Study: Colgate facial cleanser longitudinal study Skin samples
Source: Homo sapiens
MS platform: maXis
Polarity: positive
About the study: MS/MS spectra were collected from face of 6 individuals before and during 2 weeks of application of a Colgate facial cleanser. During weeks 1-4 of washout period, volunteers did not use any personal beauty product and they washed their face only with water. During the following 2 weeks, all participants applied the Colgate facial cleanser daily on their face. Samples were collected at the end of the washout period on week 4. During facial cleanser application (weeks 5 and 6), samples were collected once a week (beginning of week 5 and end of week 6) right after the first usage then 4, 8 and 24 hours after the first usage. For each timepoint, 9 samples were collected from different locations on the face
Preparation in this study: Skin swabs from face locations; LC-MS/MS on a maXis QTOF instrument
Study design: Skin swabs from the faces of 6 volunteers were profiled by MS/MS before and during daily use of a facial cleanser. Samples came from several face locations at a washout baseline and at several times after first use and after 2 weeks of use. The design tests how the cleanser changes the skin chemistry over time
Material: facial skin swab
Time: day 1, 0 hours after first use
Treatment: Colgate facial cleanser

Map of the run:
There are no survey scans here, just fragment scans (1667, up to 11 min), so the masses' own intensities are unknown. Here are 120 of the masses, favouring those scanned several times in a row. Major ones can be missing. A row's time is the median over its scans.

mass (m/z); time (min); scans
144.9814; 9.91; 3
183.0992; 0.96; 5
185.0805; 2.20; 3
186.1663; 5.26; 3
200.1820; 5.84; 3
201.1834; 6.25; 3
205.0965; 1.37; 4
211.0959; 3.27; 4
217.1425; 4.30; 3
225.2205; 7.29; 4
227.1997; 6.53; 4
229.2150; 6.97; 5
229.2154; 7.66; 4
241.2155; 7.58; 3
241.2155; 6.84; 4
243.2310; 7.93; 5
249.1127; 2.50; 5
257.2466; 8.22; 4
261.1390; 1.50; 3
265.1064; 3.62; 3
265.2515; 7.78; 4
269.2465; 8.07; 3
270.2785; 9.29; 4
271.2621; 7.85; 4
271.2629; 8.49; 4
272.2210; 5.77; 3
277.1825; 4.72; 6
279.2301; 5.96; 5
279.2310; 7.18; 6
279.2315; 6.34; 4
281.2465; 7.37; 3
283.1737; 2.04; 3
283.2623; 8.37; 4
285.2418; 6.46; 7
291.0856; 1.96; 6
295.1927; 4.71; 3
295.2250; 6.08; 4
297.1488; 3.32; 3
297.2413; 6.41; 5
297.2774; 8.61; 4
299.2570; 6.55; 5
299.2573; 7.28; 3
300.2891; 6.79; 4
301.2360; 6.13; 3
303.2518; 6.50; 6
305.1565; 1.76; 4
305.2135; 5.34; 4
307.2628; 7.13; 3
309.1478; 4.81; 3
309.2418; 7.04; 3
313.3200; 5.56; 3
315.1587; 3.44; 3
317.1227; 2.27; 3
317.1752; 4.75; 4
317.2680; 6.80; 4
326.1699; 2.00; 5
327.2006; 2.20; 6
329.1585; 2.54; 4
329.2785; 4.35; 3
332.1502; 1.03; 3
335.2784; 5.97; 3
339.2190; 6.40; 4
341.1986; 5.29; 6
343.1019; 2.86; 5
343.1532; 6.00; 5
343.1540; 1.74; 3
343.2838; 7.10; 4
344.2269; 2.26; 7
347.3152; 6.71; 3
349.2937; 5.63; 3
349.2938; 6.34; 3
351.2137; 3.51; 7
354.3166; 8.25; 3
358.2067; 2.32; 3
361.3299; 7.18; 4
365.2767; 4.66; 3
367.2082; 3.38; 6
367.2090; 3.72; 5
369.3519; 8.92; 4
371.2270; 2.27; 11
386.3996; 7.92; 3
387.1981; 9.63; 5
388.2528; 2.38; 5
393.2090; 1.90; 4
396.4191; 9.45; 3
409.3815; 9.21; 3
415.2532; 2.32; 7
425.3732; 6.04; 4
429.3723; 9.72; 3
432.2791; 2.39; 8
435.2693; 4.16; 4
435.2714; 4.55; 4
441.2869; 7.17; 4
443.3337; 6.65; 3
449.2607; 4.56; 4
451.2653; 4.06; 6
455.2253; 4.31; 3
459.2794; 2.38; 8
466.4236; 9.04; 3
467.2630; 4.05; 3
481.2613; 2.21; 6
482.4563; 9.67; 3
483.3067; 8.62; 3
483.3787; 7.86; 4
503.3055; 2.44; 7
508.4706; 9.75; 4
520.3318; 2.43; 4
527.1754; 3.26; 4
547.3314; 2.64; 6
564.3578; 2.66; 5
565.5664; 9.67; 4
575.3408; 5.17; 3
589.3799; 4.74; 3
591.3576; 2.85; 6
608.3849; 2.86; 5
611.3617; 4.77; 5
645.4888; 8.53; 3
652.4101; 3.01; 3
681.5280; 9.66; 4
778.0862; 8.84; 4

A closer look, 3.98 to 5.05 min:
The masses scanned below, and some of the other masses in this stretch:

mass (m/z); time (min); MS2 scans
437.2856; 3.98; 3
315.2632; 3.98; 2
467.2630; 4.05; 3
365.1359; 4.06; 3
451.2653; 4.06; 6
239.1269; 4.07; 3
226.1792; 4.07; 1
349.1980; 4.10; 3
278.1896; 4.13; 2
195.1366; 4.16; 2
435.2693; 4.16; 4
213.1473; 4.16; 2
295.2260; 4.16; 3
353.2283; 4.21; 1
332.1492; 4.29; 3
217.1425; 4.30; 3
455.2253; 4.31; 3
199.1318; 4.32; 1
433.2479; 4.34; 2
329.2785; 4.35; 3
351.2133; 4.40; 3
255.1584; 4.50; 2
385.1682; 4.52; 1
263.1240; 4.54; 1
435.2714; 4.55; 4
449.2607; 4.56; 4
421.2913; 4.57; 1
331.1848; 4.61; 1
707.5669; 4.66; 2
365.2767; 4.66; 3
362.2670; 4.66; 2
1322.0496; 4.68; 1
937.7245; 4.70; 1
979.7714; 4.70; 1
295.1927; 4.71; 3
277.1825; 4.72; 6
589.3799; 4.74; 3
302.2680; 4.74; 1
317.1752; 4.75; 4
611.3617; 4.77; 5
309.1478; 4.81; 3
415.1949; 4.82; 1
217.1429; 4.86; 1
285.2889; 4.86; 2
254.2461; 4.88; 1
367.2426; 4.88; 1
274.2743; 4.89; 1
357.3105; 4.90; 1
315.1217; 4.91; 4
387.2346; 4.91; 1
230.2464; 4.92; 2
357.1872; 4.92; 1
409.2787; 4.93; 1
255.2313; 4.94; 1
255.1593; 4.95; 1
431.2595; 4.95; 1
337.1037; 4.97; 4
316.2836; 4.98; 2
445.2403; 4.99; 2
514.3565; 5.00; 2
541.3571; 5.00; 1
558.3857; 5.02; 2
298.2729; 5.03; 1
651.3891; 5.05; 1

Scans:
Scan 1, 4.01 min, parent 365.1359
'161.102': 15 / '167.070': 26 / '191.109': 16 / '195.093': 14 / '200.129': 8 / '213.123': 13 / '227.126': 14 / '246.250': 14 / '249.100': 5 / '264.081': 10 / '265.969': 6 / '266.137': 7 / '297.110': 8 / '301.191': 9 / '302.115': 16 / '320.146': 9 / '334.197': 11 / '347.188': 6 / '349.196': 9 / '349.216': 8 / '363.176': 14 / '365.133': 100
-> Best ion formula, uncertain: C20H22NaO5+. Another ion of the same compound would help confirm this.

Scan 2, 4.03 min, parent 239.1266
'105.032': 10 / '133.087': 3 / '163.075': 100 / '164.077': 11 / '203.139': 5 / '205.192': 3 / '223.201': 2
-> Ion C13H19O4+, likely [M+H]+ of C13H18O4; structure open. (p = 0.91). Class: Benzene and substituted derivatives. This scan alone may not settle the call.
Structure candidates for C13H18O4 [M+H]+, most likely first:
1-(2-hydroxypropoxy)propan-2-yl benzoate, CC(O)COCC(C)OC(=O)c1ccccc1, p=17%
1-(1-hydroxypropan-2-yloxy)propan-2-yl benzoate, CC(CO)OCC(C)OC(=O)c1ccccc1, p=8%
2-(2-hydroxypropoxy)propyl benzoate, CC(O)COC(C)COC(=O)c1ccccc1, p=8%
3-(3-hydroxypropoxy)propyl benzoate, O=C(OCCCOCCCO)c1ccccc1, p=5%
2-(1-hydroxypropan-2-yloxy)propyl benzoate, CC(CO)OC(C)COC(=O)c1ccccc1, p=4%
other, p=58%
Assigned peaks:
m/z 163.075 C10H11O2+ loss of C3H8O2

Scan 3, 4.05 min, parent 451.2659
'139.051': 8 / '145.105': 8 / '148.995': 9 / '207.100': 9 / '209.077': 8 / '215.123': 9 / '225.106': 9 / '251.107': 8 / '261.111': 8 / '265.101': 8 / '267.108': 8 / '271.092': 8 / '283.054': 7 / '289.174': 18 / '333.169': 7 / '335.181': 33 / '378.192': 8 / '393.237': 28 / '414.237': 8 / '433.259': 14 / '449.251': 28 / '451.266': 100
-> Best ion formula, uncertain: C23H40NaO7+. The call may need more than this one scan.

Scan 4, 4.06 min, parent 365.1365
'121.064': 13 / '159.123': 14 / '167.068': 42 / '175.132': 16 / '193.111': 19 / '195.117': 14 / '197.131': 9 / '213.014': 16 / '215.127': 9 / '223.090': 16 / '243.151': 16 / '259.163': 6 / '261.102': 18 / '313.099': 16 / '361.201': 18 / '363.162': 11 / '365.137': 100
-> The ion is C20H22NaO5+. Another ion of the same compound would help confirm this.

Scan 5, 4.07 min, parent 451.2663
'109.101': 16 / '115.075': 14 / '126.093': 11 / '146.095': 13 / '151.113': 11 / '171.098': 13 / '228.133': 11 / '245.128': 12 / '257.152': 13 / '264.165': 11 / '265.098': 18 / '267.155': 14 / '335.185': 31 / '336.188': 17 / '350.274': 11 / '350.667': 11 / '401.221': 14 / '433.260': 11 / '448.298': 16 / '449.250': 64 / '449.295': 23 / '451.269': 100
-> Best ion formula, uncertain: C23H40NaO7+. The call may need more than this one scan.

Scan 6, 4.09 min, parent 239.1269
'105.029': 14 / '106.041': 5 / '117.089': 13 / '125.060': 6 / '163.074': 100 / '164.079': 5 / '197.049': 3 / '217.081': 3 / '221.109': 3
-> Ion C13H19O4+, likely [M+H]+ of C13H18O4; structure open. (p = 0.89). Class: Benzene and substituted derivatives. This scan alone may not settle the call.
Assigned peaks:
m/z 163.074 C10H11O2+ loss of C3H8O2
m/z 125.060 C7H9O2+

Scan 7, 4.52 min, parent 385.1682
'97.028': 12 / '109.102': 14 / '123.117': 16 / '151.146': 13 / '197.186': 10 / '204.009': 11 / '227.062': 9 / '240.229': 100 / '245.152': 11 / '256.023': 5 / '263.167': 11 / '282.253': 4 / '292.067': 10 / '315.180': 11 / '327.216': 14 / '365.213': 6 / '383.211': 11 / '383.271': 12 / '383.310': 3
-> Small ions: 123.117 C9H15+, 109.102 C8H13+.

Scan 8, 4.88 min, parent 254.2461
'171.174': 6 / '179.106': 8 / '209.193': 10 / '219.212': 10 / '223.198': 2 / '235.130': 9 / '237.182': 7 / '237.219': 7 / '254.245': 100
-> Best ion formula, uncertain: C16H32NO+. This scan alone may not settle the call.

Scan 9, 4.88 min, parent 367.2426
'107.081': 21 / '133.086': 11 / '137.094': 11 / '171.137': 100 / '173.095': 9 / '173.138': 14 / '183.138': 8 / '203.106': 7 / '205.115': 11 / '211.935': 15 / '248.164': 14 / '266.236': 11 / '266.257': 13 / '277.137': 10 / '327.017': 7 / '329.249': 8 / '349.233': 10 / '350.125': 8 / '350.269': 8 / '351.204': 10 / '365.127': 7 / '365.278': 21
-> Formula candidates: C17H31N6O3+ 0.13. Precursor loses H2O to 349.233. Small ions: 173.138 C7H17N4O+.

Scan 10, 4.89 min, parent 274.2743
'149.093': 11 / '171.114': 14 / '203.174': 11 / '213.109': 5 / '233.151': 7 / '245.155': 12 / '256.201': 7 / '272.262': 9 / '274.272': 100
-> Best ion formula, uncertain: C16H36NO2+.

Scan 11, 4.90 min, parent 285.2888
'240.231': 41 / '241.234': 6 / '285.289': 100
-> Likely N-[3-(Dimethylamino)propyl]dodecanamide, CCCCCCCCCCCC(=O)NCCCN(C)C or a close isomer (C17H36N2O, [M+H]+). (p = 0.90). Class: Fatty Acyls.
Assigned peaks:
m/z 285.289 precursor
m/z 240.231 C15H30NO+ loss of C2H7N

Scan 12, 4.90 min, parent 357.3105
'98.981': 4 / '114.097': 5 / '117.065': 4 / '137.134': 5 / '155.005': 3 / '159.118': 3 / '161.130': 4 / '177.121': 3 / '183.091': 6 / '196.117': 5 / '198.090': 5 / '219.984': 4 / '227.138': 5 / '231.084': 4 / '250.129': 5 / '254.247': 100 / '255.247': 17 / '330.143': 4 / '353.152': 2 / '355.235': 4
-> Best ion formula, uncertain: C20H41N2O3+. (p = 0.84).
Assigned peaks:
m/z 254.247 C16H32NO+

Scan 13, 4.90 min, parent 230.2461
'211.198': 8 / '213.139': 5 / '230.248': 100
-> Best ion formula, uncertain: C14H32NO+. This scan alone may not settle the call.

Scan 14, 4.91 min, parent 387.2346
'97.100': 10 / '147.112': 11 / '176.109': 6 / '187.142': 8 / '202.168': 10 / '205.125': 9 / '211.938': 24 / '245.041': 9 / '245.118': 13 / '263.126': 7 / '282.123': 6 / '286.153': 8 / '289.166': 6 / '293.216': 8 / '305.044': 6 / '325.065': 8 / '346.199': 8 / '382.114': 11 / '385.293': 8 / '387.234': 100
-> The ion is C18H36NaO7+. Another ion of the same compound would help confirm this.

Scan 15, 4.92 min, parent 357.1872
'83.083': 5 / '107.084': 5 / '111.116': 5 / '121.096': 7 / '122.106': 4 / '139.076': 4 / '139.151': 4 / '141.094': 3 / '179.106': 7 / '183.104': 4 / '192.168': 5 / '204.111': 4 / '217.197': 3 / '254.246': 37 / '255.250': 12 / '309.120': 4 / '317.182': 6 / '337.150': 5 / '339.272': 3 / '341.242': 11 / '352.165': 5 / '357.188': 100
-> Small ions: 121.096 C4H13N2O2+, 111.116 C8H15+.

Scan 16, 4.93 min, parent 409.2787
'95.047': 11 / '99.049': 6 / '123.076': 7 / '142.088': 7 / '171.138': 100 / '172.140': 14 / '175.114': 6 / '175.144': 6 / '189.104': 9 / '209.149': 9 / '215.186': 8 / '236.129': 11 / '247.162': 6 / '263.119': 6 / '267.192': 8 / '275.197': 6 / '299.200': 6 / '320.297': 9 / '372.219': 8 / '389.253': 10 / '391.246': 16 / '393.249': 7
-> Ion C20H41O8+, likely [M+H]+ of C20H40O8; structure open. (p = 0.93). Class: Fatty Acyls. This scan alone may not settle the call.
Structure candidates for C20H40O8 [M+H]+, most likely first:
CCCCCCCC(=O)OCCOCCOCCOCCOCCOCCO, p=42%
other, p=58%
Assigned peaks:
m/z 393.249 C19H37O8+ loss of CH4
m/z 171.138 C10H19O2+

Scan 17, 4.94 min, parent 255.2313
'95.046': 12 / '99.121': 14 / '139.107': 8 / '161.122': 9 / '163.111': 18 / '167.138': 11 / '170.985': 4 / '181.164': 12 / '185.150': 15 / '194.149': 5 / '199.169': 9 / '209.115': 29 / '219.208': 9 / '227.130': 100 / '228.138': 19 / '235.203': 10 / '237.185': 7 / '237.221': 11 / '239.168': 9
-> Best ion formula, uncertain: C16H31O2+. Much of the strong signal is not assigned to this ion.

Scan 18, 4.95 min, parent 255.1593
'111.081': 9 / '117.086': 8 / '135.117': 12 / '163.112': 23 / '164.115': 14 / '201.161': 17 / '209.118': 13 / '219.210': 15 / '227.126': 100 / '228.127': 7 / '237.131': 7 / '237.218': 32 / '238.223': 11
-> Best ion formula, uncertain: C14H23O4+. This scan alone may not settle the call. (p = 0.81).
Structure candidates for C14H22O4 [M+H]+, most likely first:
CCOC(=O)CCC12CCC(C(=O)O)(CC1)CC2, p=6%
CCOC(=O)CC1(C)CCC2C1C(=O)OC2(C)C, p=4%
other, p=90%
Assigned peaks:
m/z 227.126 C12H19O4+ loss of C2H4
m/z 209.118 C12H17O3+ loss of C2H6O
m/z 163.112 C11H15O+ loss of C3H8O3
m/z 135.117 C10H15+
m/z 111.081 C7H11O+

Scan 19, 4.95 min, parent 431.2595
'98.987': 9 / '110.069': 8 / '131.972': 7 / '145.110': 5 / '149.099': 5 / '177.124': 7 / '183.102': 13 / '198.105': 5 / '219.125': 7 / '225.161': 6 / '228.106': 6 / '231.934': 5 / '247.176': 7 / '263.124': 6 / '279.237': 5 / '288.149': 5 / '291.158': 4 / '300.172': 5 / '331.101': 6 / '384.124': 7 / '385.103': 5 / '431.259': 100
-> Comes out with scan 16, and together they fit one molecule, C20H40O8, as [M+H]+ there and [M+Na]+ here. So this ion is probably C20H40NaO8+.

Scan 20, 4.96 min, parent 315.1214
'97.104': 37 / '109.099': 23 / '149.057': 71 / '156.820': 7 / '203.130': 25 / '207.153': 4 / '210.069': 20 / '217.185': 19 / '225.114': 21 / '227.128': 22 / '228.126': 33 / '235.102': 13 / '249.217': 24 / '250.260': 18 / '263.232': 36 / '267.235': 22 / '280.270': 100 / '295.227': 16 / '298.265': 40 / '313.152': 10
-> Best ion formula, uncertain: C18H19O5+. This scan alone may not settle the call. Much of the strong signal is not assigned to this ion.

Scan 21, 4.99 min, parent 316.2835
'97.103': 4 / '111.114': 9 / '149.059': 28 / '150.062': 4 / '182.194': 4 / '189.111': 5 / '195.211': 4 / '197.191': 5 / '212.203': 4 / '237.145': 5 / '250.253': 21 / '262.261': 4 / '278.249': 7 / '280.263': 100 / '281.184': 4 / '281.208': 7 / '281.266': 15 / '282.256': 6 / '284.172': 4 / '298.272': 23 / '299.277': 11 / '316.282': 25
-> Ion C18H38NO3+, likely [M+H]+ of C18H37NO3; structure open. (p = 0.80).
Assigned peaks:
m/z 316.282 precursor
m/z 298.272 C18H36NO2+ loss of H2O
m/z 280.263 C18H34NO+ loss of 2 H2O
m/z 250.253 C17H32N+
m/z 197.191 C13H25O+
m/z 195.211 C14H27+

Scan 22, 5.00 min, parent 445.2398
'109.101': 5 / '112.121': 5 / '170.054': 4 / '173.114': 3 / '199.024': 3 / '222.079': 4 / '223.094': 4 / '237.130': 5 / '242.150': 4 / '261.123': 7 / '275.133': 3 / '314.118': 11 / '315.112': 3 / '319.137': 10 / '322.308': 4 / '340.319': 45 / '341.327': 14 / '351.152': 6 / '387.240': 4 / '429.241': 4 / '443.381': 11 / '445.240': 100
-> The ion is C20H38NaO9+. This scan alone may not settle the call.

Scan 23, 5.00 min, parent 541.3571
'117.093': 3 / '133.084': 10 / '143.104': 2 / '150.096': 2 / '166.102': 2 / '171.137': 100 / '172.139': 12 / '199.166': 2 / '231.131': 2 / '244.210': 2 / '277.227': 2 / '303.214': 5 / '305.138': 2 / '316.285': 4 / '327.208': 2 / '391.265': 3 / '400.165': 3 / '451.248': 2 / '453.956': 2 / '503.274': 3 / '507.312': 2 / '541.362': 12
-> Best ion formula, uncertain: C26H53O11+. Another ion of the same compound would help confirm this. (p = 0.83).
Assigned peaks:
m/z 541.362 precursor
m/z 303.214 C16H31O5+
m/z 171.137 C10H19O2+

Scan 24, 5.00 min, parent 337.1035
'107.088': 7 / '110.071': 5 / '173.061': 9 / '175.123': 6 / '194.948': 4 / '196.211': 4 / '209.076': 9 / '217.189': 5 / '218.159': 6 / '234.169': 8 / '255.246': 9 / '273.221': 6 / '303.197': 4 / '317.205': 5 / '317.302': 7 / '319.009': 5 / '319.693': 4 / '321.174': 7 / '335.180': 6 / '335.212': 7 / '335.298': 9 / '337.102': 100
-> Best ion formula, uncertain: C18H18NaO5+. Another ion of the same compound would help confirm this.

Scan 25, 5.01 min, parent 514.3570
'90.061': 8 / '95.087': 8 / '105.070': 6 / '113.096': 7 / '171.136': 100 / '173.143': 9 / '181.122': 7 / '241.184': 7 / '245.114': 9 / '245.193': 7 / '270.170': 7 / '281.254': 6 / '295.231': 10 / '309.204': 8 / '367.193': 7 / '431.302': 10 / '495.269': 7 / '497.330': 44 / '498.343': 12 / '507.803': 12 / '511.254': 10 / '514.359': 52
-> Ion C24H52NO10+, likely [M+NH4]+ of C24H48O10; structure open. (p = 0.92). Class: Fatty Acyls. This scan alone may not settle the call.
Structure candidates for C24H48O10 [M+NH4]+, most likely first:
CCCCCCCC(=O)OCCOCCOCCOCCOCCOCCOCCOCCO, p=38%
CCCCC(CC)C(=O)OCCOCCOCCOCCOCCOCCOCCOCCO, p=21%
other, p=41%
Assigned peaks:
m/z 514.359 precursor
m/z 497.330 C24H49O10+ loss of NH3
m/z 431.302 C23H43O7+
m/z 270.170 C14H24NO4+
m/z 181.122 C11H17O2+
m/z 171.136 C10H19O2+
m/z 113.096 C7H13O+
m/z 105.070 C8H9+

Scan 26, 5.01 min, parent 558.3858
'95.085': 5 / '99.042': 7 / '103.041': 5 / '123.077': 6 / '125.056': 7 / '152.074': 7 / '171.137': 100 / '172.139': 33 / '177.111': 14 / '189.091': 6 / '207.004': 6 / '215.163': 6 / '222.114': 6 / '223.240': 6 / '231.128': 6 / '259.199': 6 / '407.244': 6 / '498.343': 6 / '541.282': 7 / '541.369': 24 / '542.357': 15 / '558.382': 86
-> Tentatively CCCCCCCC(=O)OCCOCCOCCOCCOCCOCCOCCOCCOCCO (C26H52O11, [M+NH4]+). This scan alone may not settle the call. (p = 0.69).
Structure candidates for C26H52O11 [M+NH4]+, most likely first:
CCCCCCCC(=O)OCCOCCOCCOCCOCCOCCOCCOCCOCCO, p=69%
CCCCC(CC)C(=O)OCCOCCOCCOCCOCCOCCOCCOCCOCCO, p=5%
other, p=26%
Assigned peaks:
m/z 558.382 precursor
m/z 542.357 C25H52NO11+ loss of CH4
m/z 223.240 C16H31+
m/z 222.114 C12H16NO3+
m/z 215.163 C12H23O3+
m/z 189.091 C12H13O2+
m/z 177.111 C8H17O4+
m/z 171.137 C10H19O2+
m/z 95.085 C7H11+

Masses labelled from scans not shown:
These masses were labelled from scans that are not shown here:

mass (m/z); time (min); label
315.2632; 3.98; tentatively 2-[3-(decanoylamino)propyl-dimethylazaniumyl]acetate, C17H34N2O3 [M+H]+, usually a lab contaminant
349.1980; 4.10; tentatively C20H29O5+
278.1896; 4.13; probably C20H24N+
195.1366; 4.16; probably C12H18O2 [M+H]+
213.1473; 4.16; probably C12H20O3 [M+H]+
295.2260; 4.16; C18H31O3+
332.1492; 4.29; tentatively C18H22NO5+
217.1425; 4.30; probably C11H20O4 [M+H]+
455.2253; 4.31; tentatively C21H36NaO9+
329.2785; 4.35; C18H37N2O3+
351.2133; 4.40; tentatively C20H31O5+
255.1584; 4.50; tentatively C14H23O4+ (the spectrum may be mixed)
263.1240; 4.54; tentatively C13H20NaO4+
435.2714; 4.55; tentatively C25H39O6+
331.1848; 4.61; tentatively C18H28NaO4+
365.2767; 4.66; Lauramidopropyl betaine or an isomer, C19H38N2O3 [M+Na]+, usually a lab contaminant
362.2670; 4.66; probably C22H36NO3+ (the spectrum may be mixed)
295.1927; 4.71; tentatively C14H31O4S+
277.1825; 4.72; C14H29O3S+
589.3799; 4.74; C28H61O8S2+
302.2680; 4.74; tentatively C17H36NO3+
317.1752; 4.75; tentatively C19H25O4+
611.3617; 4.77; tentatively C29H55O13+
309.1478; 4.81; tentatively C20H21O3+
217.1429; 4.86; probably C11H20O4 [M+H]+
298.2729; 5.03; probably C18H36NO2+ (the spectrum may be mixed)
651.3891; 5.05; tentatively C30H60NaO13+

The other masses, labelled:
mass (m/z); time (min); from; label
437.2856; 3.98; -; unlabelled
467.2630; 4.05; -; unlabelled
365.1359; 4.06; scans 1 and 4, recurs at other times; tentatively C20H22NaO5+ (perhaps background, or a peak's tail)
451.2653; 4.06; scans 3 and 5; tentatively C23H40NaO7+
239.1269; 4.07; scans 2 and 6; probably C13H18O4 [M+H]+
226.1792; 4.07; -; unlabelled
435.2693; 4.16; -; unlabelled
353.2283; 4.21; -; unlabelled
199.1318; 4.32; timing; probably [M+H-H2O]+ of the molecule that gives 217.1425 (C11H20O4)
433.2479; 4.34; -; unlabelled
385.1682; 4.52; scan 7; unlabelled
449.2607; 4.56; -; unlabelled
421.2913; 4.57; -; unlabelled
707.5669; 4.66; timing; probably [2M+Na]+ of the molecule that gives 365.2767 (Lauramidopropyl betaine or an isomer), usually a lab contaminant
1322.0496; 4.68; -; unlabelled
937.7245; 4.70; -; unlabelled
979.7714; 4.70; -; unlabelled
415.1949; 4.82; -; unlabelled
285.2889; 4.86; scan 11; likely N-[3-(Dimethylamino)propyl]dodecanamide or an isomer, C17H36N2O [M+H]+, usually a lab contaminant
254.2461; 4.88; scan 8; tentatively C16H32NO+
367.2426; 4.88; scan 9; unlabelled
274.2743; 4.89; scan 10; tentatively C16H36NO2+
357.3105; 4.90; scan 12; tentatively C20H41N2O3+
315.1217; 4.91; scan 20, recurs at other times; tentatively C18H19O5+ (the spectrum may be mixed) (perhaps background, or a peak's tail)
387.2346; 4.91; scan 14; probably C18H36NaO7+
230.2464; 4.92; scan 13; tentatively C14H32NO+
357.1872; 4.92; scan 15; unlabelled
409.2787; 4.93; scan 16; probably C20H40O8 [M+H]+
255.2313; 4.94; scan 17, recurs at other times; tentatively C16H31O2+ (the spectrum may be mixed) (perhaps background, or a peak's tail)
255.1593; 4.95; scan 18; tentatively C14H23O4+
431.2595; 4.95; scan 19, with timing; probably [M+Na]+ of the molecule that gives 409.2787 (C20H40O8)
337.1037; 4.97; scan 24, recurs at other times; tentatively C18H18NaO5+ (perhaps background, or a peak's tail)
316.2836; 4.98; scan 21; probably C18H37NO3 [M+H]+
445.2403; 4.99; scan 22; probably C20H38NaO9+
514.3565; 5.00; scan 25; probably C24H48O10 [M+NH4]+
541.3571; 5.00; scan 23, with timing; probably [M+H]+ of the molecule that gives 558.3857 (tentatively CCCCCCCC(=O)OCCOCCOCCOCCOCCOCCOCCOCCOCCO), usually a lab contaminant
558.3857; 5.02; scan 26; tentatively CCCCCCCC(=O)OCCOCCOCCOCCOCCOCCOCCOCCOCCO, C26H52O11 [M+NH4]+, usually a lab contaminant

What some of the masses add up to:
- At 4.30 min, 2 masses probably come from one molecule, C11H20O4: 217.1425 [M+H]+ and 199.1318 [M+H-H2O]+.
- At 4.66 min, 2 masses probably come from one molecule, Lauramidopropyl betaine or an isomer (C19H38N2O3), usually a lab contaminant: 365.2767 [M+Na]+ and 707.5669 [2M+Na]+.
- At 4.93 min, 2 masses probably come from one molecule, C20H40O8: 409.2787 [M+H]+ and 431.2595 [M+Na]+.
- At 5.02 min, 2 masses probably come from one molecule, tentatively CCCCCCCC(=O)OCCOCCOCCOCCOCCOCCOCCOCCOCCO (C26H52O11), usually a lab contaminant: 558.3857 [M+NH4]+ and 541.3571 [M+H]+.